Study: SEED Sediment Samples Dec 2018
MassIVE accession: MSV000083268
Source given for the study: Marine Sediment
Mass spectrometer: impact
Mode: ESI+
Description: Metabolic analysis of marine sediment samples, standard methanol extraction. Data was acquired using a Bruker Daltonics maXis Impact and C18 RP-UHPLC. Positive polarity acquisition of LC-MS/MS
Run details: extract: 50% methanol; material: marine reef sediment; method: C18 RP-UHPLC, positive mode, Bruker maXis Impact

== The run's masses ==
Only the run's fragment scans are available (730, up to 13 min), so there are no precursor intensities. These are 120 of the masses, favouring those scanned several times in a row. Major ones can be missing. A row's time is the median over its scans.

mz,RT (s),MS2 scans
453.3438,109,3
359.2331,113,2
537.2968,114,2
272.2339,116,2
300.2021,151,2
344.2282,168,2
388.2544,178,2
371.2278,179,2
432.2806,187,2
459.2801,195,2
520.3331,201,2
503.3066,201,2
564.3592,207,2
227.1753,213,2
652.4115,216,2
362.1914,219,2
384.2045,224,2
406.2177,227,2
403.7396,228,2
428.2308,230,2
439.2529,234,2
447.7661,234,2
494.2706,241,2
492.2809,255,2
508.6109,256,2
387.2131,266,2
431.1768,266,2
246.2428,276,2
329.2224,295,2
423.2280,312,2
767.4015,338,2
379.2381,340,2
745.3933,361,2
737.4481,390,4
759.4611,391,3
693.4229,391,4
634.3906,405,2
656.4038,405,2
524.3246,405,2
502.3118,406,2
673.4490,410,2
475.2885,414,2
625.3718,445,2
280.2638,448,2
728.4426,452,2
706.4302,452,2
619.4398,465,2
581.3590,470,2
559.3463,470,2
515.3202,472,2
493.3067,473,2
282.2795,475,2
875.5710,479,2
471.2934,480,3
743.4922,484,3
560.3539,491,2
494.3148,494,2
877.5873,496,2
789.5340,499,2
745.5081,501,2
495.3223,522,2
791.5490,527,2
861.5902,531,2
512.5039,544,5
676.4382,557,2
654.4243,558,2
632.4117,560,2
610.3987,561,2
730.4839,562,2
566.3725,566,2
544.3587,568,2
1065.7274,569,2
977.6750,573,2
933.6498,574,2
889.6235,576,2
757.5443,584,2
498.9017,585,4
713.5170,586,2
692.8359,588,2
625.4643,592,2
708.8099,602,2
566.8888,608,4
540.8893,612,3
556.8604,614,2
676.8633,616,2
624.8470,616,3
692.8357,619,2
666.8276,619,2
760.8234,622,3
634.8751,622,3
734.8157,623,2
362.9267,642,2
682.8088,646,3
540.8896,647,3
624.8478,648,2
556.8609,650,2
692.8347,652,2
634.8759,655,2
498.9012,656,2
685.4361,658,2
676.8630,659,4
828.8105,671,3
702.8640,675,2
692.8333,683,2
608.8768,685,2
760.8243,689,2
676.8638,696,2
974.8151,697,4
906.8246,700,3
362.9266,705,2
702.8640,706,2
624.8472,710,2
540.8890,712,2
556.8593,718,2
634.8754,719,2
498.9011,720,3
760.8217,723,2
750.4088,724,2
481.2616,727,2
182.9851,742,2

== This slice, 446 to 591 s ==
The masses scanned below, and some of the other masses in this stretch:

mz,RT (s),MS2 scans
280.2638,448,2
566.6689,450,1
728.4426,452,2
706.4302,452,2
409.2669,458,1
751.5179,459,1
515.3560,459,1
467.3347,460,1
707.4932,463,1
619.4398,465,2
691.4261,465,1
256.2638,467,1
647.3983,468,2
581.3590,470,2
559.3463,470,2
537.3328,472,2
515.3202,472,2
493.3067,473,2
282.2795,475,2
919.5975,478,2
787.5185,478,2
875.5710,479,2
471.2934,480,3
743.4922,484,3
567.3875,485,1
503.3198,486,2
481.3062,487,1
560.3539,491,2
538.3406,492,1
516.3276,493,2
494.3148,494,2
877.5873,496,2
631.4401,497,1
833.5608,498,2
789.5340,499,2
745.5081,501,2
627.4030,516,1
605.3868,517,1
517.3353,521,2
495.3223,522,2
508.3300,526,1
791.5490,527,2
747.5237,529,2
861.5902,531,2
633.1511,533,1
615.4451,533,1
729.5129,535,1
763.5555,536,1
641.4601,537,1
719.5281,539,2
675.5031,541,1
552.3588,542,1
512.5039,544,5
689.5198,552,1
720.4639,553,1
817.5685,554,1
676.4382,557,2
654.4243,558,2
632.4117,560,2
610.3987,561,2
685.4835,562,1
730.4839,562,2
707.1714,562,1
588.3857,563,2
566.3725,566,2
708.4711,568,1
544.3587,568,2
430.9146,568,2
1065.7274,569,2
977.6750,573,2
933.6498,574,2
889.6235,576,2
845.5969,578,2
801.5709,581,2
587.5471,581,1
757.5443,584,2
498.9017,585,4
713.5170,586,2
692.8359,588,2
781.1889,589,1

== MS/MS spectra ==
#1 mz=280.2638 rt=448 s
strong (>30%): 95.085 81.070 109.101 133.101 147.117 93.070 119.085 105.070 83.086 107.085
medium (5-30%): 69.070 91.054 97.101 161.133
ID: Probably FA 18:2 amide, C18H33NO, as [M+H]+. Estimated probability 0.77.
Fragment ions:
m/z 147.117 C11H15+
m/z 133.101 C10H13+
m/z 119.085 C9H11+
m/z 109.101 C8H13+
m/z 107.085 C8H11+
m/z 105.070 C8H9+
m/z 97.101 C7H13+
m/z 95.085 C7H11+
m/z 93.070 C7H9+
m/z 91.054 C7H7+
m/z 83.086 C6H11+
m/z 81.070 C6H9+
m/z 69.070 C5H9+

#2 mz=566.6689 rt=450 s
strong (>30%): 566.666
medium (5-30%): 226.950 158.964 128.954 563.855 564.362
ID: Likely inorganic or metal-containing ion. Estimated probability 0.65.

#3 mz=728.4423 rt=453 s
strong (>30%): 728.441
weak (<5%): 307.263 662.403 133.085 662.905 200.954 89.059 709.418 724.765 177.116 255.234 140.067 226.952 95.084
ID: Fragments with one fitting formula: 89.059 C4H9O2+. Often a marker: 89.059 (polyethylene glycol unit); isomers are possible.

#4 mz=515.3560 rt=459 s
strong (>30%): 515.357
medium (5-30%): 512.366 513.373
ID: Tentative composition C26H52NaO8+.

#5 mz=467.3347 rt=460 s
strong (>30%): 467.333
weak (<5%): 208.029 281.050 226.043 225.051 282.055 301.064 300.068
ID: Likely siloxane background ion. A better scan would help confirm this. Estimated probability 0.93.

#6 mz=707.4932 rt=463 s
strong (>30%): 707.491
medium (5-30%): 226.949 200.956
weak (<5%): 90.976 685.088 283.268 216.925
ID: Tentative composition C35H72NaO12+. This ion alone may not settle the call.

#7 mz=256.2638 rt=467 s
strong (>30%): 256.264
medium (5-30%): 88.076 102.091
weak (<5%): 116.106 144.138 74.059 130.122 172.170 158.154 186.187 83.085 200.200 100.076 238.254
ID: Likely amylamine-C11:0, CCCCCCCCCCC(=O)NCCCCC or a close isomer (C16H33NO, [M+H]+). Estimated probability 0.73. Class: Fatty Acyls.
Fragment ions:
m/z 256.264 C16H34NO+ precursor
m/z 200.200 C12H26NO+
m/z 172.170 C10H22NO+
m/z 158.154 C9H20NO+
m/z 144.138 C8H18NO+
m/z 130.122 C7H16NO+
m/z 116.106 C6H14NO+
m/z 102.091 C5H12NO+
m/z 100.076 C5H10NO+
m/z 88.076 C4H10NO+
m/z 83.085 C6H11+
m/z 74.059 C3H8NO+

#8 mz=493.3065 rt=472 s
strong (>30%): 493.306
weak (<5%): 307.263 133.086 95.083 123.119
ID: Tentative composition C30H41N2O4+. A better scan would help confirm this. Estimated probability 0.76.
Fragment ions:
m/z 493.306 C30H41N2O4+ precursor
m/z 307.263 C20H35O2+

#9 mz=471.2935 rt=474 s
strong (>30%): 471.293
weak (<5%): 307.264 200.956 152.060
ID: Tentative composition C25H43O8+. A better scan would help confirm this.

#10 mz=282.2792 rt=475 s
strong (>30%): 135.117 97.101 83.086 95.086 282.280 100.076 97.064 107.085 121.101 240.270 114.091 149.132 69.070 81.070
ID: A weak lead: FA 18:1 amide, C18H35NO, [M+H]+. Estimated probability 0.51.
Fragment ions:
m/z 282.280 C18H36NO+ precursor
m/z 149.132 C11H17+
m/z 135.117 C10H15+
m/z 121.101 C9H13+
m/z 114.091 C6H12NO+
m/z 107.085 C8H11+
m/z 100.076 C5H10NO+
m/z 97.101 C7H13+
m/z 97.064 C6H9O+
m/z 95.086 C7H11+
m/z 83.086 C6H11+
m/z 81.070 C6H9+
m/z 69.070 C5H9+

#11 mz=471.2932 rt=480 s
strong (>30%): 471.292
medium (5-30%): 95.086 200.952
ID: Tentative composition C25H43O8+. A better scan would help confirm this. Estimated probability 0.58.
Fragment ions:
m/z 471.292 C25H43O8+ precursor
m/z 95.086 C7H11+

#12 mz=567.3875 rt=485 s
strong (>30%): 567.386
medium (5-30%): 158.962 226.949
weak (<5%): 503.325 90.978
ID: Tentative composition C30H56NaO8+. A better scan would help confirm this.

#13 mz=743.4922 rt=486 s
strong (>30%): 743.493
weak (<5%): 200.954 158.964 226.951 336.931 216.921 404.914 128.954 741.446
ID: Ion formula C38H72NaO12+; adduct and structure open. This ion alone may not settle the call.

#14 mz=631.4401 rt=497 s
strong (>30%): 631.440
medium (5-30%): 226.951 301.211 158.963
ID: Tentative composition C32H64NaO10+. This ion alone may not settle the call.

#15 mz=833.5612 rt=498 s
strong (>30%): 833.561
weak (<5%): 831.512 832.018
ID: Tentative composition C42H82NaO14+. This ion alone may not settle the call.

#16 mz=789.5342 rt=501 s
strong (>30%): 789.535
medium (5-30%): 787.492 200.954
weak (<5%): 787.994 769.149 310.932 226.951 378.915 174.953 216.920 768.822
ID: Tentative composition C40H78NaO13+. This ion alone may not settle the call.

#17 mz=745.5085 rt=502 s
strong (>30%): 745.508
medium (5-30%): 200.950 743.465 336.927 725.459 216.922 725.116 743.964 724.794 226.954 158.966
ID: Tentative composition C38H74NaO12+. This ion alone may not settle the call.

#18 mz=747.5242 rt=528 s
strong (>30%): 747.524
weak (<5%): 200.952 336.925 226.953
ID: Tentative composition C38H76NaO12+. A better scan would help confirm this.

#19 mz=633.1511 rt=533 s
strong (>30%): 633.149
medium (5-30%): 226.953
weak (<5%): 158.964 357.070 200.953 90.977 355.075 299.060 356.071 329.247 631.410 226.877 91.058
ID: Tentative composition C33H31Cl2N4O3S+. A better scan would help confirm this. Estimated probability 0.62.
Structure candidates for C33H30Cl2N4O3S [M+H]+, most likely first:
Cc1cc(C)c(C2C(C#N)=C(N)N(c3ccc(Cl)c([N+](=O)[O-])c3)C3=C2C(=O)CC(C)(C)C3)cc1CSc1ccc(Cl)cc1 (0.07)
Cc1cc(CSc2ccc(Cl)cc2)c(C)c(C2C(C#N)=C(N)N(c3cc([N+](=O)[O-])ccc3Cl)C3=C2C(=O)CC(C)(C)C3)c1 (0.04)
Cc1cc(C)c(C2C(C#N)=C(N)N(c3cc([N+](=O)[O-])ccc3Cl)C3=C2C(=O)CC(C)(C)C3)cc1CSc1ccc(Cl)cc1 (0.03)
Cc1cc(C)c(C2C(C#N)=C(N)N(c3ccc(Cl)cc3[N+](=O)[O-])C3=C2C(=O)CC(C)(C)C3)cc1CSc1ccc(Cl)cc1 (0.03)
none of these (0.83)
Fragment ions:
m/z 633.149 C33H31Cl2N4O3S+ precursor
m/z 158.964 C6H3Cl2N+•
m/z 91.058 C4H11S+

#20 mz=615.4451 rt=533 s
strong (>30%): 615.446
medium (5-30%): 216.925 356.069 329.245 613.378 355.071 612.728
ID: Likely siloxane background ion. A better scan would help confirm this. Estimated probability 0.93.

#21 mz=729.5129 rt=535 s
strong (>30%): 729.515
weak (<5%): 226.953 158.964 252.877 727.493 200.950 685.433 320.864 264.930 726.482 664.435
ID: Tentative composition C38H74NaO11+. This ion alone may not settle the call.

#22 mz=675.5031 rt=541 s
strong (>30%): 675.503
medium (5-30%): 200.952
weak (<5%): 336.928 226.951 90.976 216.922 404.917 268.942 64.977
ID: Likely inorganic or metal-containing ion. Estimated probability 0.80.

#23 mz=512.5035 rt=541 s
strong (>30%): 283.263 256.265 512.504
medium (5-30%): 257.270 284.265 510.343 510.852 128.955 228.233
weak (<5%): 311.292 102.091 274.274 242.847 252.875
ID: Ion formula C32H66NO3+; adduct and structure open. A better scan would help confirm this.

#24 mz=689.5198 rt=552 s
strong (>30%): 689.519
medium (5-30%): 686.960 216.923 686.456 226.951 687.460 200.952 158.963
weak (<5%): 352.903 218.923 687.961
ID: Likely inorganic or metal-containing ion. Estimated probability 0.80.

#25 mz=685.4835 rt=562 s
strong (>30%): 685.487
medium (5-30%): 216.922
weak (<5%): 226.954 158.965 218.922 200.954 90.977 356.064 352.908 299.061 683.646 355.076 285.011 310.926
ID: Likely siloxane background ion. A better scan would help confirm this. Estimated probability 0.78.

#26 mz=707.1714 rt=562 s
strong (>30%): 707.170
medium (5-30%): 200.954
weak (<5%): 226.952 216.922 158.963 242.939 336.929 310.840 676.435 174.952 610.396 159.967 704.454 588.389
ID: Likely siloxane background ion. A better scan would help confirm this. Estimated probability 0.76.

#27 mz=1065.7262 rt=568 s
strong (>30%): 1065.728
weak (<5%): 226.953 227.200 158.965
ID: Tentative composition C56H105O18+. This ion alone may not settle the call.

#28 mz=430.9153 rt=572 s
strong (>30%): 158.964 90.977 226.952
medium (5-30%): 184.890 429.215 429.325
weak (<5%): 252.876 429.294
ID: Likely salt cluster ion. Estimated probability 0.84.

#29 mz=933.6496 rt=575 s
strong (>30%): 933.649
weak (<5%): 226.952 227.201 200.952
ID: Tentative composition C48H94NaO15+. This ion alone may not settle the call.

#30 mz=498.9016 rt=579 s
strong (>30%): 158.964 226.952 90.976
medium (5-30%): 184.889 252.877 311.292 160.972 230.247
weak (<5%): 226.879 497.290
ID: Likely salt cluster ion. Estimated probability 0.80.

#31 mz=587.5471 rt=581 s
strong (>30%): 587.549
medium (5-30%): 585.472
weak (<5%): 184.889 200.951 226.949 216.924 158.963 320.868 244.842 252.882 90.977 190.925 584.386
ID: Likely inorganic or metal-containing ion. Estimated probability 0.80.

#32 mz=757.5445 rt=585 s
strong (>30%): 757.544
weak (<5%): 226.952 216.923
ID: Tentative composition C40H78NaO11+. This ion alone may not settle the call.

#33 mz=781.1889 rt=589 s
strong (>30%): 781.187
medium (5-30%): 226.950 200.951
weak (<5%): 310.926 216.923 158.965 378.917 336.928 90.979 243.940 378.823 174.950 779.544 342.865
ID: Likely siloxane background ion. A better scan would help confirm this. Estimated probability 0.93.

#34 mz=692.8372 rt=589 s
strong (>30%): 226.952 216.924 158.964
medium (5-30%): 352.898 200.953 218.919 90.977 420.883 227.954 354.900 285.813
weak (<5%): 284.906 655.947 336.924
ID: Likely inorganic or metal-containing ion. Estimated probability 0.80.

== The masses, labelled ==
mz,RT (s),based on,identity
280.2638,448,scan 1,"likely FA 18:2 amide, C18H33NO [M+H]+"
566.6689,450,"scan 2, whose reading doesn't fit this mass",not assigned
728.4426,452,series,"likely a PEG-type polymer or detergent, one of a series with steps of C2H4O"
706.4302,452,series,"likely a PEG-type polymer or detergent, one of a series with steps of C2H4O"
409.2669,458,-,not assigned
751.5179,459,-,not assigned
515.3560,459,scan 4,tentatively C26H52NaO8+
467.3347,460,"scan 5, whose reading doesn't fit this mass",not assigned
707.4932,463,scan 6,tentatively C35H72NaO12+
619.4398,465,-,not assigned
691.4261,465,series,"likely a PEG-type polymer or detergent, one of a series with steps of C2H4O"
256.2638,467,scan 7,"likely amylamine-C11:0 or an isomer, C16H33NO [M+H]+"
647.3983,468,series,"likely a PEG-type polymer or detergent, one of a series with steps of C2H4O"
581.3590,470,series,"likely a PEG-type polymer or detergent, one of a series with steps of C2H4O"
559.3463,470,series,"likely a PEG-type polymer or detergent, one of a series with steps of C2H4O"
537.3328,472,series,"likely a PEG-type polymer or detergent, one of a series with steps of C2H4O"
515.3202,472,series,"likely a PEG-type polymer or detergent, one of a series with steps of C2H4O"
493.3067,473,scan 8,tentatively C30H41N2O4+
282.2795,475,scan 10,"tentatively FA 18:1 amide, C18H35NO [M+H]+, usually a lab contaminant"
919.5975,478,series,"likely a PEG-type polymer or detergent, one of a series with steps of C2H4O"
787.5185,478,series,"likely a PEG-type polymer or detergent, one of a series with steps of C2H4O"
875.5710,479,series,"likely a PEG-type polymer or detergent, one of a series with steps of C2H4O"
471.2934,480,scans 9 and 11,"tentatively C25H43O8+, in a PEG-type series, so probably a contaminant"
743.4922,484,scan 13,"probably C38H72NaO12+, in a PEG-type series, so probably a contaminant"
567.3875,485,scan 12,"tentatively C30H56NaO8+, in a PEG-type series, so probably a contaminant"
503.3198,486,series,"likely a PEG-type polymer or detergent, one of a series with steps of C2H4O"
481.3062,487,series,"likely a PEG-type polymer or detergent, one of a series with steps of C2H4O"
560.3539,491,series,"likely a PEG-type polymer or detergent, one of a series with steps of C2H4O"
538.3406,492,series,"likely a PEG-type polymer or detergent, one of a series with steps of C2H4O"
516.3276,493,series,"likely a PEG-type polymer or detergent, one of a series with steps of C2H4O"
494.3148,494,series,"likely a PEG-type polymer or detergent, one of a series with steps of C2H4O"
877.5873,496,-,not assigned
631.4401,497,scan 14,tentatively C32H64NaO10+
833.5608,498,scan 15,tentatively C42H82NaO14+
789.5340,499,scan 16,tentatively C40H78NaO13+
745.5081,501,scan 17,tentatively C38H74NaO12+
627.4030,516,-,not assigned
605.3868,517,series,"likely a PEG-type polymer or detergent, one of a series with steps of C2H4O"
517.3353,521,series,"likely a PEG-type polymer or detergent, one of a series with steps of C2H4O"
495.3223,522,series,"likely a PEG-type polymer or detergent, one of a series with steps of C2H4O"
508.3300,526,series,"likely a PEG-type polymer or detergent, one of a series with steps of C2H4O"
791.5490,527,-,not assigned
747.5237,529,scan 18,tentatively C38H76NaO12+
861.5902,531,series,"likely a PEG-type polymer or detergent, one of a series with steps of C2H4O"
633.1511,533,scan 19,tentatively C33H31Cl2N4O3S+
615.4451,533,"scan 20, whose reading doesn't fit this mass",not assigned
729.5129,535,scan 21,"tentatively C38H74NaO11+, in a PEG-type series, so probably a contaminant"
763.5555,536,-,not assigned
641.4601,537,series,"likely a PEG-type polymer or detergent, one of a series with steps of C2H4O"
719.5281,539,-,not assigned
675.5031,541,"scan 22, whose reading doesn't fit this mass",not assigned
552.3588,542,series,"likely a PEG-type polymer or detergent, one of a series with steps of C2H4O"
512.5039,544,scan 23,probably C32H66NO3+
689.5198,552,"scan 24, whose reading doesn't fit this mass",not assigned
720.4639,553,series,"likely a PEG-type polymer or detergent, one of a series with steps of C2H4O"
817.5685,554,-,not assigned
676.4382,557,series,"likely a PEG-type polymer or detergent, one of a series with steps of C2H4O"
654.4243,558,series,"likely a PEG-type polymer or detergent, one of a series with steps of C2H4O"
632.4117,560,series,"likely a PEG-type polymer or detergent, one of a series with steps of C2H4O"
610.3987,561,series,"likely a PEG-type polymer or detergent, one of a series with steps of C2H4O"
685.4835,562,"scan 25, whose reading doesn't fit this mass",not assigned
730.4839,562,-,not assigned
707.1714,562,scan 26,probably a siloxane background ion
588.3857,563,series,"likely a PEG-type polymer or detergent, one of a series with steps of C2H4O"
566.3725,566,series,"likely a PEG-type polymer or detergent, one of a series with steps of C2H4O"
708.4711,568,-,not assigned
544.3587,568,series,"likely a PEG-type polymer or detergent, one of a series with steps of C2H4O"
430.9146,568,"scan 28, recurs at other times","probably a salt cluster ion (perhaps background, or a peak's tail)"
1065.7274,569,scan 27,"tentatively C56H105O18+, in a PEG-type series, so probably a contaminant"
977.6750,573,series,"likely a PEG-type polymer or detergent, one of a series with steps of C2H4O"
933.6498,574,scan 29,"tentatively C48H94NaO15+, in a PEG-type series, so probably a contaminant"
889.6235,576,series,"likely a PEG-type polymer or detergent, one of a series with steps of C2H4O"
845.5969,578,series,"likely a PEG-type polymer or detergent, one of a series with steps of C2H4O"
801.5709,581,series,"likely a PEG-type polymer or detergent, one of a series with steps of C2H4O"
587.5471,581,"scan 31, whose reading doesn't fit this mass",not assigned
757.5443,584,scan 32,"tentatively C40H78NaO11+, in a PEG-type series, so probably a contaminant"
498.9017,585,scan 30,probably a salt cluster ion
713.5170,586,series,"likely a PEG-type polymer or detergent, one of a series with steps of C2H4O"
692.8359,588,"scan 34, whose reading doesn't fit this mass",not assigned
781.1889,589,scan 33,probably a siloxane background ion